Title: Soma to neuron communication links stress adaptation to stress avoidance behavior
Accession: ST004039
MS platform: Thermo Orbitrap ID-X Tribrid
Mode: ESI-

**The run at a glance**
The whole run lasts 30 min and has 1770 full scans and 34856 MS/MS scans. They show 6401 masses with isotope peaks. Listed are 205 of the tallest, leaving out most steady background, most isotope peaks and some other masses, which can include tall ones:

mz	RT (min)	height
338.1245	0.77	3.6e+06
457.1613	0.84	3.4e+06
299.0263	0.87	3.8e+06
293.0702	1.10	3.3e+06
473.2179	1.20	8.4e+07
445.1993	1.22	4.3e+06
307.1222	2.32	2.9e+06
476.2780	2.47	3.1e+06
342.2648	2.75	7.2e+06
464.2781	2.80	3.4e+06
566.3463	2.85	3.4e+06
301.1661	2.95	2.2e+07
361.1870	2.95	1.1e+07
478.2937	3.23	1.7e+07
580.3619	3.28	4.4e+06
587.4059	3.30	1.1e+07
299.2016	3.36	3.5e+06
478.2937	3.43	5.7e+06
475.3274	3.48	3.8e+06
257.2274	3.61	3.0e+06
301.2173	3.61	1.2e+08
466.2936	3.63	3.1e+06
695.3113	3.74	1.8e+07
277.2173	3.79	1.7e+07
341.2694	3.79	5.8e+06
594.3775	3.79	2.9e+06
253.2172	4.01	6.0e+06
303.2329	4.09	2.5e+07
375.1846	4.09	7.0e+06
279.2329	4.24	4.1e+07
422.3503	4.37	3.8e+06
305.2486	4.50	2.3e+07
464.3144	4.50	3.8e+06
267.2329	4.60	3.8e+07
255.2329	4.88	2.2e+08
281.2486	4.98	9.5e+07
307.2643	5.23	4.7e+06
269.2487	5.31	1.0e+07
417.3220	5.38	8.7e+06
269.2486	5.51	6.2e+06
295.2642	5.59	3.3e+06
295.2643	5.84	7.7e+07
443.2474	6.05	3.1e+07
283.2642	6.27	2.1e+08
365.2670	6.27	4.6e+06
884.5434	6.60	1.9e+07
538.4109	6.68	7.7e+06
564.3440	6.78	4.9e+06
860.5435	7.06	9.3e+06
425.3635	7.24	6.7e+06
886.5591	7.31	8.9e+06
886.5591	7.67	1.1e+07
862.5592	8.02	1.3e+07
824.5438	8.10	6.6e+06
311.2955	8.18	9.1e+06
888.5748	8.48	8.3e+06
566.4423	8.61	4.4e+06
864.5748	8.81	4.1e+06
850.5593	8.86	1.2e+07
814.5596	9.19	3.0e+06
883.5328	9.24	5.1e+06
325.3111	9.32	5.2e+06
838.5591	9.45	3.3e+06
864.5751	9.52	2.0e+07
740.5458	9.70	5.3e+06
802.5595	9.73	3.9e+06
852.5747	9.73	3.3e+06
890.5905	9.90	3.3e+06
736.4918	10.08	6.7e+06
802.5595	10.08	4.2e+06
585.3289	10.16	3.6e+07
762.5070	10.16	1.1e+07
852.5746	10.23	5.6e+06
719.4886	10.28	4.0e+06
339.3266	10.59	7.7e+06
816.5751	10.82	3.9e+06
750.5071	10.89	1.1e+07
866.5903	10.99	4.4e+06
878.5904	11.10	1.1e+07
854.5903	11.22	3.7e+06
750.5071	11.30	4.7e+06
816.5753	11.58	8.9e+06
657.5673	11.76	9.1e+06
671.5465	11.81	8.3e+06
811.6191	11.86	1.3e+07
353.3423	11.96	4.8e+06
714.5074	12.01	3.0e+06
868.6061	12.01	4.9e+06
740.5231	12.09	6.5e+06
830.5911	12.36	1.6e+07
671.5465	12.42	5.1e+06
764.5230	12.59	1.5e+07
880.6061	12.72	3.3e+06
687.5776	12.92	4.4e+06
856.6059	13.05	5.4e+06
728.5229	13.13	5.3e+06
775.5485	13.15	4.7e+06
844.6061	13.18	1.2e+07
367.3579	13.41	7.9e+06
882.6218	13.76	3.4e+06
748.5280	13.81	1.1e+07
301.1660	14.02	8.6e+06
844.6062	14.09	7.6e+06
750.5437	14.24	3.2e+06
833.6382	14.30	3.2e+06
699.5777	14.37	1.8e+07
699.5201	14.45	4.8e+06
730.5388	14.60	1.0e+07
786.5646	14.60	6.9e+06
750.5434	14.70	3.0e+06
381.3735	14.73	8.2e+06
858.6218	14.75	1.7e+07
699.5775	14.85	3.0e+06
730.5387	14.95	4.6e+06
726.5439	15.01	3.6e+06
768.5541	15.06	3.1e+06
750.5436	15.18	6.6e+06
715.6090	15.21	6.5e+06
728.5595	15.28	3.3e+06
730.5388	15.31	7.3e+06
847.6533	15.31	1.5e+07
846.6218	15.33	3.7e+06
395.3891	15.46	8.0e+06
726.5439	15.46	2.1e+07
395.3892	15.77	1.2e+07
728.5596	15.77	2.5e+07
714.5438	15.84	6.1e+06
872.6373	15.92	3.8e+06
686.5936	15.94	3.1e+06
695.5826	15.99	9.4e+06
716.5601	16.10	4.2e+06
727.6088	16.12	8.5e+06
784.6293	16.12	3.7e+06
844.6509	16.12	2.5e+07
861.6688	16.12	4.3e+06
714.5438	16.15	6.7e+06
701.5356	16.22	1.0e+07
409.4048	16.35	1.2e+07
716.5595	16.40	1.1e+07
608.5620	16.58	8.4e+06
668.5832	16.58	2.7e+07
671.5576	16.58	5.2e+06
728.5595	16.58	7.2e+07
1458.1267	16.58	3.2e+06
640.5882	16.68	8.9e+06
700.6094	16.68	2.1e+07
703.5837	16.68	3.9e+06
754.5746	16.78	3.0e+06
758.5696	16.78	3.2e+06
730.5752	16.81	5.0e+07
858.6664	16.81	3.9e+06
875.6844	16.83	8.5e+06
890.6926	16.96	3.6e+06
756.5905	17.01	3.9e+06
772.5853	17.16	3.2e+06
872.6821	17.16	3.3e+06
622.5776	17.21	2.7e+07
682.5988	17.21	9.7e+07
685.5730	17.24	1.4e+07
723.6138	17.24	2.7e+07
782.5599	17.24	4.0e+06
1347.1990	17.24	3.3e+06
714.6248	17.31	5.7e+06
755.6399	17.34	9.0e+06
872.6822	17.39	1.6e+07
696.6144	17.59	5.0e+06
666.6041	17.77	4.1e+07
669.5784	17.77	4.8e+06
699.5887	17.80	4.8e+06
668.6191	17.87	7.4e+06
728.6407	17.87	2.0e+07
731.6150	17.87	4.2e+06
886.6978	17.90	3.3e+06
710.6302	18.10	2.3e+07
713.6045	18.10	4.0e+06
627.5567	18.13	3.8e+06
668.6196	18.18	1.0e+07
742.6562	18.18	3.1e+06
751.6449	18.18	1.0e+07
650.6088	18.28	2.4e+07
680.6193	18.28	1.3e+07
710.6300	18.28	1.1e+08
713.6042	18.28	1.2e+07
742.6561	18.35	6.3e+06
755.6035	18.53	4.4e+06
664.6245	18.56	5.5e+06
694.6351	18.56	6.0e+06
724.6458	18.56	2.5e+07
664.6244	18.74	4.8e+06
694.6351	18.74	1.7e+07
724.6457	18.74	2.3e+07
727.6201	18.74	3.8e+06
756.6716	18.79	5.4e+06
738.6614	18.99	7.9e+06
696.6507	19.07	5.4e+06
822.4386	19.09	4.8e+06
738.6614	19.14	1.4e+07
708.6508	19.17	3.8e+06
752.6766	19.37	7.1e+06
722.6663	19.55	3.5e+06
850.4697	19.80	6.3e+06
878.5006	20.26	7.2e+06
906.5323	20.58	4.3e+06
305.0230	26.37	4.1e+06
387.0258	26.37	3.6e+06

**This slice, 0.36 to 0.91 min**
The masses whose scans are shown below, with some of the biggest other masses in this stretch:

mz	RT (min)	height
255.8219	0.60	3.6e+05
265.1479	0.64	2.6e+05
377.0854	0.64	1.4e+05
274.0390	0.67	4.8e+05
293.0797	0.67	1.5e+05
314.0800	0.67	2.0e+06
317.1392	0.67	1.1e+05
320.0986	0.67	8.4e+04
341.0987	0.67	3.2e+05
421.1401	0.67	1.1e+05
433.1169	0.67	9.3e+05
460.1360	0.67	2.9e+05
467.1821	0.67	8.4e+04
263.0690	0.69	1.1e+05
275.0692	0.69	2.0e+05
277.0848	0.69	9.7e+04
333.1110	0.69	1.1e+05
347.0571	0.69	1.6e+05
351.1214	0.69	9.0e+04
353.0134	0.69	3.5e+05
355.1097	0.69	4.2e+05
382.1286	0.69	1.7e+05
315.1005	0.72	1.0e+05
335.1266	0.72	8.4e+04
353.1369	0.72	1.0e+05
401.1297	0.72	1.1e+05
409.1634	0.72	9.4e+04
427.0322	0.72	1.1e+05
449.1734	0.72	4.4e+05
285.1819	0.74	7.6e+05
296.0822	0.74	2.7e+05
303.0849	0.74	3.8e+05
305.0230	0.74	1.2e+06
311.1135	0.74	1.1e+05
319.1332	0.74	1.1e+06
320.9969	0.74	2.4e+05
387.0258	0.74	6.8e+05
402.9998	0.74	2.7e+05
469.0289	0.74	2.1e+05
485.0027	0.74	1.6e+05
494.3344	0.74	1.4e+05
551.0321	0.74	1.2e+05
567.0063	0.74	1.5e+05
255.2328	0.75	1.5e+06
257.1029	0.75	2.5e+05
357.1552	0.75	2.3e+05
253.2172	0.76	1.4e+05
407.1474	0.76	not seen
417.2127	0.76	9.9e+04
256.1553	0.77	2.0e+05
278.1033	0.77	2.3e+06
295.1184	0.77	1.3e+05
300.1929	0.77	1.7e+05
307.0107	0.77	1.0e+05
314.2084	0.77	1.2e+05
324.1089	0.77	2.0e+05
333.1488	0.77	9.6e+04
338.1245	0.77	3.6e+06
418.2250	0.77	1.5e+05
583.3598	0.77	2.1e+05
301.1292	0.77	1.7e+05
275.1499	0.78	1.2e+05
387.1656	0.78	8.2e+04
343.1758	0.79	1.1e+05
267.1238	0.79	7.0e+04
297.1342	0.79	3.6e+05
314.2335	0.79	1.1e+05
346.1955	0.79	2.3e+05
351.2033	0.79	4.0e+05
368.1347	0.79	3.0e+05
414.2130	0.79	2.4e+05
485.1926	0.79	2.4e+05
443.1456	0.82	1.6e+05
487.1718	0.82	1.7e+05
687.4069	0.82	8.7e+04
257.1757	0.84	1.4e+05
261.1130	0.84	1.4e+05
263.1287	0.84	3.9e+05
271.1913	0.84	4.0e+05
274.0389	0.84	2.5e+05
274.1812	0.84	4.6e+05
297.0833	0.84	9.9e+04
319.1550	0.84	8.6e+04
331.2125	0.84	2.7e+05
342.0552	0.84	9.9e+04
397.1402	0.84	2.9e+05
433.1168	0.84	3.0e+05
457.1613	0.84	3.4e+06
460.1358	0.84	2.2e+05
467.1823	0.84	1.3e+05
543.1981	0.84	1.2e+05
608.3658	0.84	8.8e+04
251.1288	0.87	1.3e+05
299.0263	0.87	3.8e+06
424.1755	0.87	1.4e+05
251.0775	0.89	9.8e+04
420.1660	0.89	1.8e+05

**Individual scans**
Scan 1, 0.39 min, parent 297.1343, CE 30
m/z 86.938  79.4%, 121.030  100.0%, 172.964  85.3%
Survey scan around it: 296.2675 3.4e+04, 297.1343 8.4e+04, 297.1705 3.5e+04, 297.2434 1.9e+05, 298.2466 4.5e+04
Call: Ion formula probably C15H21O6-. The spectrum may be mixed.

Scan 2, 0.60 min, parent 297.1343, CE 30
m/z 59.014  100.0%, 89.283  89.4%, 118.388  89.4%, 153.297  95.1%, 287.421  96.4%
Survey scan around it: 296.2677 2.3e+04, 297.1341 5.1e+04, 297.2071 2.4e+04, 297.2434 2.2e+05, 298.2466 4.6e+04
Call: Ion formula probably C15H21O6-. This scan alone may not settle the call. The spectrum may be mixed.

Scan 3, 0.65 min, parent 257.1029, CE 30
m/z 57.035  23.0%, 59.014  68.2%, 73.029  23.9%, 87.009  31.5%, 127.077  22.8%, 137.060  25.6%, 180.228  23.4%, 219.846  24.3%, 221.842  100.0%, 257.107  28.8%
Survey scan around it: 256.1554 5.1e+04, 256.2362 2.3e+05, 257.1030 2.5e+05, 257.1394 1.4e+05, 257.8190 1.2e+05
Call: Likely formula C12H18O6 ([M-H]-, ion C12H17O6-). This scan alone may not settle the call. Estimated probability 0.70. The spectrum may be mixed.

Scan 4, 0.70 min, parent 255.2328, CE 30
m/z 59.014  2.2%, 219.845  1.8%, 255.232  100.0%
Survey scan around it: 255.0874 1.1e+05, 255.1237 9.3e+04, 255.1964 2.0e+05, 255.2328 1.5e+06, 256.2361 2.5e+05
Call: Likely formula C16H32O2 ([M-H]-, ion C16H31O2-). Estimated probability 0.90.

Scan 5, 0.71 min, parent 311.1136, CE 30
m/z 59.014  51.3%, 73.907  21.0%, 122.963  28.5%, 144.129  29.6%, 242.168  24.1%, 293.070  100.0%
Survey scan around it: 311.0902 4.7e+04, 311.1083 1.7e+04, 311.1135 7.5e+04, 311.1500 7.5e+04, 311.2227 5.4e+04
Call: Ion formula probably C15H19O7-. Another ion of the same compound would help confirm this. The spectrum may be mixed.

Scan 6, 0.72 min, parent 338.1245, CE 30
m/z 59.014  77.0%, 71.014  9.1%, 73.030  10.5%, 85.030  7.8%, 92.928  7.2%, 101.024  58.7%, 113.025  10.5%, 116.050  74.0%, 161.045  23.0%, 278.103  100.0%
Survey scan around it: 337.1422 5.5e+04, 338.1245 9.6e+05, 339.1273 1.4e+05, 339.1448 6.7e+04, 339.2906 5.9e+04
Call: Assigned product ions: 278.103 C14H16NO5-, 161.045 C6H9O5-, 116.050 C8H6N-, 101.024 C4H5O3-, 73.030 C3H5O2-, 59.014 C2H3O2-. The ion is C16H20NO7-. Estimated probability 0.96.

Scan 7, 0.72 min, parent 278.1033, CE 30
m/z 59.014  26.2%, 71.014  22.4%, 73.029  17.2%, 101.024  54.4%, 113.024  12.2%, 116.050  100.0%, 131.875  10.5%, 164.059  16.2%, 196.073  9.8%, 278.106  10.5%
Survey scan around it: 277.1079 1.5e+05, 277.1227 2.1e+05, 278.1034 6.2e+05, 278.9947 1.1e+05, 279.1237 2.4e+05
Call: Appears at about the same time as scan 6, and the two masses fit one molecule, C14H17NO5, as [M+CH3COO]- there and [M-H]- here. So this ion is probably C14H16NO5-.

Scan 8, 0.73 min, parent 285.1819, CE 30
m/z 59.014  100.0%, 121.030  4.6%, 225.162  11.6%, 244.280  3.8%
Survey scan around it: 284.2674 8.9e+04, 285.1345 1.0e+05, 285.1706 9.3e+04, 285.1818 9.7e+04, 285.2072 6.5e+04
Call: Fragments: 121.030 C7H5O2-, 59.014 C2H3O2-. Ion formula probably C14H25N2O4-. Estimated probability 0.86. The spectrum may be mixed.

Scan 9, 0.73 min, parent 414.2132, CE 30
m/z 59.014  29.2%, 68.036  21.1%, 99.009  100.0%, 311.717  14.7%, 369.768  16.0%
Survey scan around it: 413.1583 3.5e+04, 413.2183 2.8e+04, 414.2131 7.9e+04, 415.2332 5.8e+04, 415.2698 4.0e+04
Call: Ranked ion formulas (unconfirmed): C20H32NO8- 0.46.

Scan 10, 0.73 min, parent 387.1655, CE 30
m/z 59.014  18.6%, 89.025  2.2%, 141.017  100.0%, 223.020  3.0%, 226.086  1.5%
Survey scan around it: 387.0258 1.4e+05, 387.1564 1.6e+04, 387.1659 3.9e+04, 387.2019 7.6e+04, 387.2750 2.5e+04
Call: Ion formula probably C18H27O9-. This scan alone may not settle the call. Much of the strong signal is not assigned to this ion. The spectrum may be mixed.

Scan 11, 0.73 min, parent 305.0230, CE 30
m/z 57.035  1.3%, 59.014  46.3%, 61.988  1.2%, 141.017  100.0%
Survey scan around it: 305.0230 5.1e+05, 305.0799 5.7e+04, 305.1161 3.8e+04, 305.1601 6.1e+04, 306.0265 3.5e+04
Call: Probably not a sample metabolite as such: salt cluster ion, C8H12O8Na3-. Estimated probability 0.97.

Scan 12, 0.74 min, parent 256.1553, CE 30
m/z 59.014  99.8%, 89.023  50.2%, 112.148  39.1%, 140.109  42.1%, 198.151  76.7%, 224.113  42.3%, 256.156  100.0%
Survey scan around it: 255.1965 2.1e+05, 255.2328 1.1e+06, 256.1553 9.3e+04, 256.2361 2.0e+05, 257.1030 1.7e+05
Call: Ion formula probably C13H22NO4-. This scan alone may not settle the call. Estimated probability 0.71. The spectrum may be mixed.

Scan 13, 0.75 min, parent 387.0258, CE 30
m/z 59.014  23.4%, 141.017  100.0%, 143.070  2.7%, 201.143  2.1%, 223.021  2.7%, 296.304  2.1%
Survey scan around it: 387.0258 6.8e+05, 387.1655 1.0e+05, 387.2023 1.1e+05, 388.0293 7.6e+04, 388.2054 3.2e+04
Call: Probably not a sample metabolite as such: salt cluster ion, C10H15O10Na4-. Estimated probability 0.86.

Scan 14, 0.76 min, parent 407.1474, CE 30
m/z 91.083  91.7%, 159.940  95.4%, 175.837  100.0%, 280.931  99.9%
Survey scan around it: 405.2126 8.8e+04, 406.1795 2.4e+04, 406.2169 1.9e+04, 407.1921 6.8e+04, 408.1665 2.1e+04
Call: Ion formula probably C18H28ClO8-. Another ion of the same compound would help confirm this. Much of the strong signal is not assigned to this ion.

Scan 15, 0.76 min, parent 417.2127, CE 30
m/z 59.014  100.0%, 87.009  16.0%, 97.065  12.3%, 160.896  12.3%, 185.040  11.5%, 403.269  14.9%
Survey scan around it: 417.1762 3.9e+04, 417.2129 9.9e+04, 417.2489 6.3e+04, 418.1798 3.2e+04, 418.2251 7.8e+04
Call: Assigned ions: 87.009 C3H3O3-, 59.014 C2H3O2-. The ion is C20H33O9-. Estimated probability 0.97.

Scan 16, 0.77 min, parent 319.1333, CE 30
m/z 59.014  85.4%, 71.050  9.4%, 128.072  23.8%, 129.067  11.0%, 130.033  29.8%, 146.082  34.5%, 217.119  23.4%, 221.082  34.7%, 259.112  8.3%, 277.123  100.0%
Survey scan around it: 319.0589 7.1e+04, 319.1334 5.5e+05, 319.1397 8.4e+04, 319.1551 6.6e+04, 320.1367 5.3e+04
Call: Assigned ions: 277.123 C11H21N2O4S-, 221.082 C12H13O4-, 146.082 C6H12NO3-, 59.014 C2H3O2-. Likely formula C13H24N2O5S ([M-H]-, ion C13H23N2O5S-). Estimated probability 0.98. Class: Carboxylic acids and derivatives.
Candidates for C13H24N2O5S [M-H]-, with the chance of each: 0.09 CC(=O)OC(C(=O)NCCC(=O)NCCS)C(C)(C)CO (in silico); 0.04 CC(=O)OCC(C)(C)C(O)C(=O)NCCC(=O)NCCS; 0.87 other

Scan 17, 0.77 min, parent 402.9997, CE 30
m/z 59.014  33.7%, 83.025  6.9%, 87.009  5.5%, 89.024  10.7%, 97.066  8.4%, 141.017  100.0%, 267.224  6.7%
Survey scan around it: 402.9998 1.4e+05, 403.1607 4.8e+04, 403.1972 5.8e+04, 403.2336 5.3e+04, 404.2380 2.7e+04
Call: Probably not a sample metabolite as such: salt cluster ion, C8H15O12PNa3-. Estimated probability 0.97. The spectrum may be mixed.

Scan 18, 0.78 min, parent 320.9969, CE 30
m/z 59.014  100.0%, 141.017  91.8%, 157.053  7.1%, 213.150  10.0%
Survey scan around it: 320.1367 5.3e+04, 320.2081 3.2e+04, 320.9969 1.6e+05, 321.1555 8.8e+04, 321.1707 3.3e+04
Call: Probably not a sample metabolite as such: salt cluster ion, C6H12O10PNa2-. This scan alone may not settle the call. Estimated probability 0.94. The spectrum may be mixed.

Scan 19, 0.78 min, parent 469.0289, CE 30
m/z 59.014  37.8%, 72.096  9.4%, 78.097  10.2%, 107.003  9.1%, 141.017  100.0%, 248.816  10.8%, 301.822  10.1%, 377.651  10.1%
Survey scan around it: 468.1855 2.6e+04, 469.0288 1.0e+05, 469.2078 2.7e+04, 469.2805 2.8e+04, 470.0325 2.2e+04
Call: Probably not a sample metabolite as such: salt cluster ion, C12H18O12Na5-. This scan alone may not settle the call. Estimated probability 0.90.

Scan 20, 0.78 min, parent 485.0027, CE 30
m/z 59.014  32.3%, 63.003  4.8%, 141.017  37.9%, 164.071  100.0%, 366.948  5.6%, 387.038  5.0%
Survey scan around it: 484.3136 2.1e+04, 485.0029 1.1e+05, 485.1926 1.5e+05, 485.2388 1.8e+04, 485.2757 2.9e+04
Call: Probably not a sample metabolite as such: salt cluster ion, C10H18O14PNa4-. Estimated probability 0.53. The spectrum may be mixed.

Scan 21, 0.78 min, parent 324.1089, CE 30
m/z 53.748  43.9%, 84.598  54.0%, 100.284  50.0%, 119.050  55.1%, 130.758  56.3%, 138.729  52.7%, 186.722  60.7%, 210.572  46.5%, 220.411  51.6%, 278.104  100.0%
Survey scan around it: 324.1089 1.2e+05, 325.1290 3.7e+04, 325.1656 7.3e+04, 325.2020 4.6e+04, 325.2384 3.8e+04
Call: Elutes with scan 6, and the two masses fit one molecule, C14H17NO5, as [M+CH3COO]- there and [M+HCOO]- here. So this ion is probably C15H18NO7-.

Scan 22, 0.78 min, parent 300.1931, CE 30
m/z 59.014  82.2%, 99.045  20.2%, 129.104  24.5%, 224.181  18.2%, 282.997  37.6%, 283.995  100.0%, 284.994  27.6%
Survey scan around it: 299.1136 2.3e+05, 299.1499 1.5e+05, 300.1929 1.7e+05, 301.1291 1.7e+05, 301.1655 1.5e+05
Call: No confident match or formula.

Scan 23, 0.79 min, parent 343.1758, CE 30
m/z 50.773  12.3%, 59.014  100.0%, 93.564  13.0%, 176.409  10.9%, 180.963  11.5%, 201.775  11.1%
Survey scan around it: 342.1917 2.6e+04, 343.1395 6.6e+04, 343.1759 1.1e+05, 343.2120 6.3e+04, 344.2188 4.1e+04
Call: The ion is C17H27O7-. Estimated probability 0.95. The spectrum may be mixed.

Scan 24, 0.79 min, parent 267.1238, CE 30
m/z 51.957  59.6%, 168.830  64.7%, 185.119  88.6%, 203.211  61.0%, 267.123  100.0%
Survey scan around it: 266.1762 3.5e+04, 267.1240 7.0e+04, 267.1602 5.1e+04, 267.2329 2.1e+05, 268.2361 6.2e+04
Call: Ion formula probably C14H19O5-. The spectrum may be mixed.

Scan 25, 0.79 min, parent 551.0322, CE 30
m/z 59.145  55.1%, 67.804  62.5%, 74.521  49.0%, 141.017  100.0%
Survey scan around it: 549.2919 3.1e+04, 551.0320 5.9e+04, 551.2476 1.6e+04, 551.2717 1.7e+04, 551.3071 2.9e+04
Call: Probably not a sample metabolite as such: salt cluster ion, C14H21O14Na6-. This scan alone may not settle the call. Estimated probability 0.92. The spectrum may be mixed.

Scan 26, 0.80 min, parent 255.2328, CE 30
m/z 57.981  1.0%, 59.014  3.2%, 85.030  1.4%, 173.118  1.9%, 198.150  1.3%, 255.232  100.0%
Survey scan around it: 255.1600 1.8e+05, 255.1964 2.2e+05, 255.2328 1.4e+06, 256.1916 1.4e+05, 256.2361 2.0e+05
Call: Fragments: 85.030 C4H5O2-, 59.014 C2H3O2-. The ion is C16H31O2-. Estimated probability 0.91.

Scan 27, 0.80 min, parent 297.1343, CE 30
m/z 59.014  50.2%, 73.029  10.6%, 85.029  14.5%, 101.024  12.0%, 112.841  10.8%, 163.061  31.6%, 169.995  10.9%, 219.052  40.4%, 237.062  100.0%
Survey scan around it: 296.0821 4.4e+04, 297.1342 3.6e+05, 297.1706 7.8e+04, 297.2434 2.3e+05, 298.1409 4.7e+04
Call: The ion is C15H21O6-. This scan alone may not settle the call. The spectrum may be mixed.

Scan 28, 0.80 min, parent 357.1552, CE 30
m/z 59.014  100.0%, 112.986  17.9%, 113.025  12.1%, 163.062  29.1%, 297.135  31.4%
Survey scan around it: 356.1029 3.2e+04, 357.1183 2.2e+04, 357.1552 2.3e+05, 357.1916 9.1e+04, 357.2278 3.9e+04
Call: Fragments: 297.135 C15H21O6-, 59.014 C2H3O2-. The ion is C17H25O8-. Estimated probability 0.90.

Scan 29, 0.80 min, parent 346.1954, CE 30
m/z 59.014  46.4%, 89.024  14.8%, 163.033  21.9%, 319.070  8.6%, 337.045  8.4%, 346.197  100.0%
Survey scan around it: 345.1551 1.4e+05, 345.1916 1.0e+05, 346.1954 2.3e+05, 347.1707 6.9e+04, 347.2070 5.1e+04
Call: The ion is C17H29O7-. The selected precursor is its M+1 isotope peak. Estimated probability 0.93.

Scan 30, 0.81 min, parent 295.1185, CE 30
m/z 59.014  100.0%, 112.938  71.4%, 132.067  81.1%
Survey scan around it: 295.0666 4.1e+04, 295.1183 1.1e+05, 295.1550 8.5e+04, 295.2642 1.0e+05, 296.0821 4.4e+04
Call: Ion formula probably C15H19O6-. The spectrum may be mixed.

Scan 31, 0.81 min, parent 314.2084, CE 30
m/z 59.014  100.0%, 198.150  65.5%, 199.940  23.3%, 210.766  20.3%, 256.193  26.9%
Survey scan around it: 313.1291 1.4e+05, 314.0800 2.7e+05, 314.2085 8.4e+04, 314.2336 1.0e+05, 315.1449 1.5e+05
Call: Ion formula probably C15H28N3O4-. This scan alone may not settle the call. Estimated probability 0.74. The spectrum may be mixed.

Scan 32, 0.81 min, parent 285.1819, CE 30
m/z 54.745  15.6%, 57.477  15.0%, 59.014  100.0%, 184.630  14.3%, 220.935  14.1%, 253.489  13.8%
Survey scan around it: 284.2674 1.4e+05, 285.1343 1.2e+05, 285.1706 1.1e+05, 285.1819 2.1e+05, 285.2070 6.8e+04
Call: Likely formula C14H26N2O4 ([M-H]-, ion C14H25N2O4-). This scan alone may not settle the call. Estimated probability 0.77. The spectrum may be mixed.

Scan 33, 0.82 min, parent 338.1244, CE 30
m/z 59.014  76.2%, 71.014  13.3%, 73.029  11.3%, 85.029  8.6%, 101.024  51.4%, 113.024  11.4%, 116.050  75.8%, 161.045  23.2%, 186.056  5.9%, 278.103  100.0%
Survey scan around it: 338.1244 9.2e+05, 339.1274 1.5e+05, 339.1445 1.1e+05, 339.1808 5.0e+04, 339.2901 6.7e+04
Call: Peaks explained: 278.103 C14H16NO5-, 59.014 C2H3O2-. The ion is C16H20NO7-. Estimated probability 0.96.

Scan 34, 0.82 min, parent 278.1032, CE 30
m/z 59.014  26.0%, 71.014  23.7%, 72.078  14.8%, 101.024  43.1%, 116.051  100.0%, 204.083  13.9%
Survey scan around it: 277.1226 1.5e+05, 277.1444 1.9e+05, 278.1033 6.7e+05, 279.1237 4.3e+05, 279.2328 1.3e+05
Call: Appears at about the same time as scan 6, and together they fit one molecule, C14H17NO5, as [M+CH3COO]- there and [M-H]- here. The ion is then C14H16NO5-.

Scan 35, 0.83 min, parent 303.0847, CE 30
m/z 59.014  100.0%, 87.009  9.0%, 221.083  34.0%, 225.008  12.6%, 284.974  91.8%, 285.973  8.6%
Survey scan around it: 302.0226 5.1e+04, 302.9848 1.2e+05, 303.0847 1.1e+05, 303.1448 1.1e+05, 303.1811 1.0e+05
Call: No confident match or formula. The spectrum may be mixed.

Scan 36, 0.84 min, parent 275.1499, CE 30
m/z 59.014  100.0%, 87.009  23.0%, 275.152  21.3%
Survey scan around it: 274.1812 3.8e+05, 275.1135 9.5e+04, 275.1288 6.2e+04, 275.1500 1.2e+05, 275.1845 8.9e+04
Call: Assigned product ions: 87.009 C3H3O3-, 59.014 C2H3O2-. Ion formula probably C13H23O6-. Estimated probability 0.79. The spectrum may be mixed.

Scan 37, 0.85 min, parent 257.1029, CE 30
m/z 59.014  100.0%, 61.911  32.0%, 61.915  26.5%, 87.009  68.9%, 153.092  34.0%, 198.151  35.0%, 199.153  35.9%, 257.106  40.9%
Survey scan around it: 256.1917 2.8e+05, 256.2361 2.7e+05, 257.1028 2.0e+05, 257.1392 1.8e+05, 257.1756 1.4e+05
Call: Fragments: 153.092 C9H13O2-, 87.009 C3H3O3-, 59.014 C2H3O2-. The ion is C12H17O6-. Estimated probability 0.98.

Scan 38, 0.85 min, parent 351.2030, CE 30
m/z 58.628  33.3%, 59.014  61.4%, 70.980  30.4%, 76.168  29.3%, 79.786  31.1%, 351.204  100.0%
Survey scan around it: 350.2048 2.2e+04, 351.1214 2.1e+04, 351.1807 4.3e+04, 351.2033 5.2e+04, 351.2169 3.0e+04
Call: Ion formula probably C16H31O8-. Another ion of the same compound would help confirm this. The spectrum may be mixed.

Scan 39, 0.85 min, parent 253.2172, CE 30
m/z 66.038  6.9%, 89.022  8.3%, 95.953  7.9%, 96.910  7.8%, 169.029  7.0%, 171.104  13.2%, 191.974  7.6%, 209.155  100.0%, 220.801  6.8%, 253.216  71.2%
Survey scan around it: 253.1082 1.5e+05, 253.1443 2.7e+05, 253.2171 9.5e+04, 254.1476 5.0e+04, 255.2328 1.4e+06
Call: A weak lead: FA 16:1, C16H30O2, [M-H]-. Estimated probability 0.56. The spectrum may be mixed.

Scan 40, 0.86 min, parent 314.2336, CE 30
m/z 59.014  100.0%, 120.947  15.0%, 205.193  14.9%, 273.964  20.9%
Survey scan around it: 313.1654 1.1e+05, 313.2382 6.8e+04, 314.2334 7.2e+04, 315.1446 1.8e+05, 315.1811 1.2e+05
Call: The ion is C17H32NO4-. Estimated probability 0.90.

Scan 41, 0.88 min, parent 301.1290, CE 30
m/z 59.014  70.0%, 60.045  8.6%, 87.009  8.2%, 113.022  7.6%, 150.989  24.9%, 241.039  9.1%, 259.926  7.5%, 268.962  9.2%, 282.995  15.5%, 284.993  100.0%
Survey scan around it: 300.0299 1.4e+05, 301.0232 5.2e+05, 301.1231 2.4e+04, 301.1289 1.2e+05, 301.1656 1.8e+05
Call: Ion formula probably C14H21O7-. This scan alone may not settle the call. The spectrum may be mixed.

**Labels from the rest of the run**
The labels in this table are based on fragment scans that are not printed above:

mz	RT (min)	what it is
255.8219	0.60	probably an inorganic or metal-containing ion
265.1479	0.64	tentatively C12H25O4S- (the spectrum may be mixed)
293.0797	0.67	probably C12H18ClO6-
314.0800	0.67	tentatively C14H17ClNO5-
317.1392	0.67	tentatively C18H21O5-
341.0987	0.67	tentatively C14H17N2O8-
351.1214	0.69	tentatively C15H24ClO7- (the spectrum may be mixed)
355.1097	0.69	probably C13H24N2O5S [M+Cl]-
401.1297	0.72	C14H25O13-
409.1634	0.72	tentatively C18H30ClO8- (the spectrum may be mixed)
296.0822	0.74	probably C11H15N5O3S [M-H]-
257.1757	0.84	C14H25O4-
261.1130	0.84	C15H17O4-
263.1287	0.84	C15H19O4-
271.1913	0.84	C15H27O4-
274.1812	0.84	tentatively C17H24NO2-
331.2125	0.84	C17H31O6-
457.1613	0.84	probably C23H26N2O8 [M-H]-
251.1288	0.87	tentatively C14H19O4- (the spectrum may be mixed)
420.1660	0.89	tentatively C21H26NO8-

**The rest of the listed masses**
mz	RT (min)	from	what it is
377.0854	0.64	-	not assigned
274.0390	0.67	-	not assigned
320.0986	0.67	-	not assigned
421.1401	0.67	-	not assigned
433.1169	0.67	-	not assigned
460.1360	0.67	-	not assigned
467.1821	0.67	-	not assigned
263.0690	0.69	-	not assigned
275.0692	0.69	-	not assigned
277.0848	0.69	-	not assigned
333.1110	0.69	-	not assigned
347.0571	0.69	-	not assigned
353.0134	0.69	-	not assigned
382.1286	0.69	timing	probably [M+NO3]- of the molecule that gives 355.1097 (C13H24N2O5S)
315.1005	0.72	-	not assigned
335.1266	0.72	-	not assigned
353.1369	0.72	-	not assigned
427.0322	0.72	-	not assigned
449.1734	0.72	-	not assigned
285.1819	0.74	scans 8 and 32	probably C14H26N2O4 [M-H]- (the spectrum may be mixed)
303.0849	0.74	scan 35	not assigned
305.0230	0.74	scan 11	probably a salt cluster ion
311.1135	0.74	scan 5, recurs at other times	tentatively C15H19O7- (the spectrum may be mixed) (perhaps background, or a peak's tail)
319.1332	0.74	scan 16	probably C13H24N2O5S [M-H]-
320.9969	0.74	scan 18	probably a salt cluster ion
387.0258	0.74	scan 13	probably a salt cluster ion
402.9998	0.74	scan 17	probably a salt cluster ion
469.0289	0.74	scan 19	probably a salt cluster ion
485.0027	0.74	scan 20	probably a salt cluster ion
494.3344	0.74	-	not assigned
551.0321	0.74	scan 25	probably a salt cluster ion
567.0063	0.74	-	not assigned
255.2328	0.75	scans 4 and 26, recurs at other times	probably C16H32O2 [M-H]- (perhaps background, or a peak's tail)
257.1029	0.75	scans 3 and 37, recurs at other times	probably C12H18O6 [M-H]- (the spectrum may be mixed) (perhaps background, or a peak's tail)
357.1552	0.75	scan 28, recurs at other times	C17H25O8- (perhaps background, or a peak's tail)
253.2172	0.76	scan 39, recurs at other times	tentatively FA 16:1, C16H30O2 [M-H]- (the spectrum may be mixed) (perhaps background, or a peak's tail)
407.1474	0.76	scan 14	tentatively C18H28ClO8- (the spectrum may be mixed) (not in the survey scan, so doubtful)
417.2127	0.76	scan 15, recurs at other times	C20H33O9- (perhaps background, or a peak's tail)
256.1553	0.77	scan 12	tentatively C13H22NO4- (the spectrum may be mixed)
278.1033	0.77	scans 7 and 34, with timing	probably [M-H]- of the molecule that gives 338.1245 (C14H17NO5)
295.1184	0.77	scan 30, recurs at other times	tentatively C15H19O6- (the spectrum may be mixed) (perhaps background, or a peak's tail)
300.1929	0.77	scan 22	not assigned
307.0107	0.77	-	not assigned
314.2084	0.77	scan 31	tentatively C15H28N3O4- (the spectrum may be mixed)
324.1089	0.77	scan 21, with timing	probably [M+HCOO]- of the molecule that gives 338.1245 (C14H17NO5)
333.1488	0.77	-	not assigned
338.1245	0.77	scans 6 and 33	C16H20NO7-, which with 278.1033 and 324.1089 fits [M+CH3COO]- of C14H17NO5
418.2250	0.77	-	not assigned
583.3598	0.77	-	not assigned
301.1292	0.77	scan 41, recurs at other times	tentatively C14H21O7- (the spectrum may be mixed) (perhaps background, or a peak's tail)
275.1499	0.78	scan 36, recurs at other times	tentatively C13H23O6- (the spectrum may be mixed) (perhaps background, or a peak's tail)
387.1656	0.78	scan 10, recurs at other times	tentatively C18H27O9- (the spectrum may be mixed) (perhaps background, or a peak's tail)
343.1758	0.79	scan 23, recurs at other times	C17H27O7- (the spectrum may be mixed) (perhaps background, or a peak's tail)
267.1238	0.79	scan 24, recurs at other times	tentatively C14H19O5- (the spectrum may be mixed) (perhaps background, or a peak's tail)
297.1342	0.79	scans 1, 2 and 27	tentatively C15H21O6- (the spectrum may be mixed)
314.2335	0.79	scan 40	C17H32NO4-
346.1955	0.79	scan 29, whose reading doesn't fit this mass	not assigned
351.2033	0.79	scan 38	tentatively C16H31O8- (the spectrum may be mixed)
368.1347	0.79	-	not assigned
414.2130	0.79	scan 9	not assigned
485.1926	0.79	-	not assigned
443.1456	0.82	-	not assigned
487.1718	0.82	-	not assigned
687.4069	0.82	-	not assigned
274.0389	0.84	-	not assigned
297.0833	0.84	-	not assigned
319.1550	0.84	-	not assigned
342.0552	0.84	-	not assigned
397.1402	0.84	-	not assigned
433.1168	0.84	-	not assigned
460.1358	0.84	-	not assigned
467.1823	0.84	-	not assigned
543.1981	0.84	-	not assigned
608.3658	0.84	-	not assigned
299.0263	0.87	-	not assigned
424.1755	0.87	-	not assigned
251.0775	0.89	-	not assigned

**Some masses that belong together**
- At 0.69 min, 2 masses probably come from one molecule, C13H24N2O5S: 355.1097 [M+Cl]- and 382.1286 [M+NO3]-.
- At 0.77 min, 3 masses probably come from one molecule, C14H17NO5: 338.1245 [M+CH3COO]-, 278.1033 [M-H]- and 324.1089 [M+HCOO]-.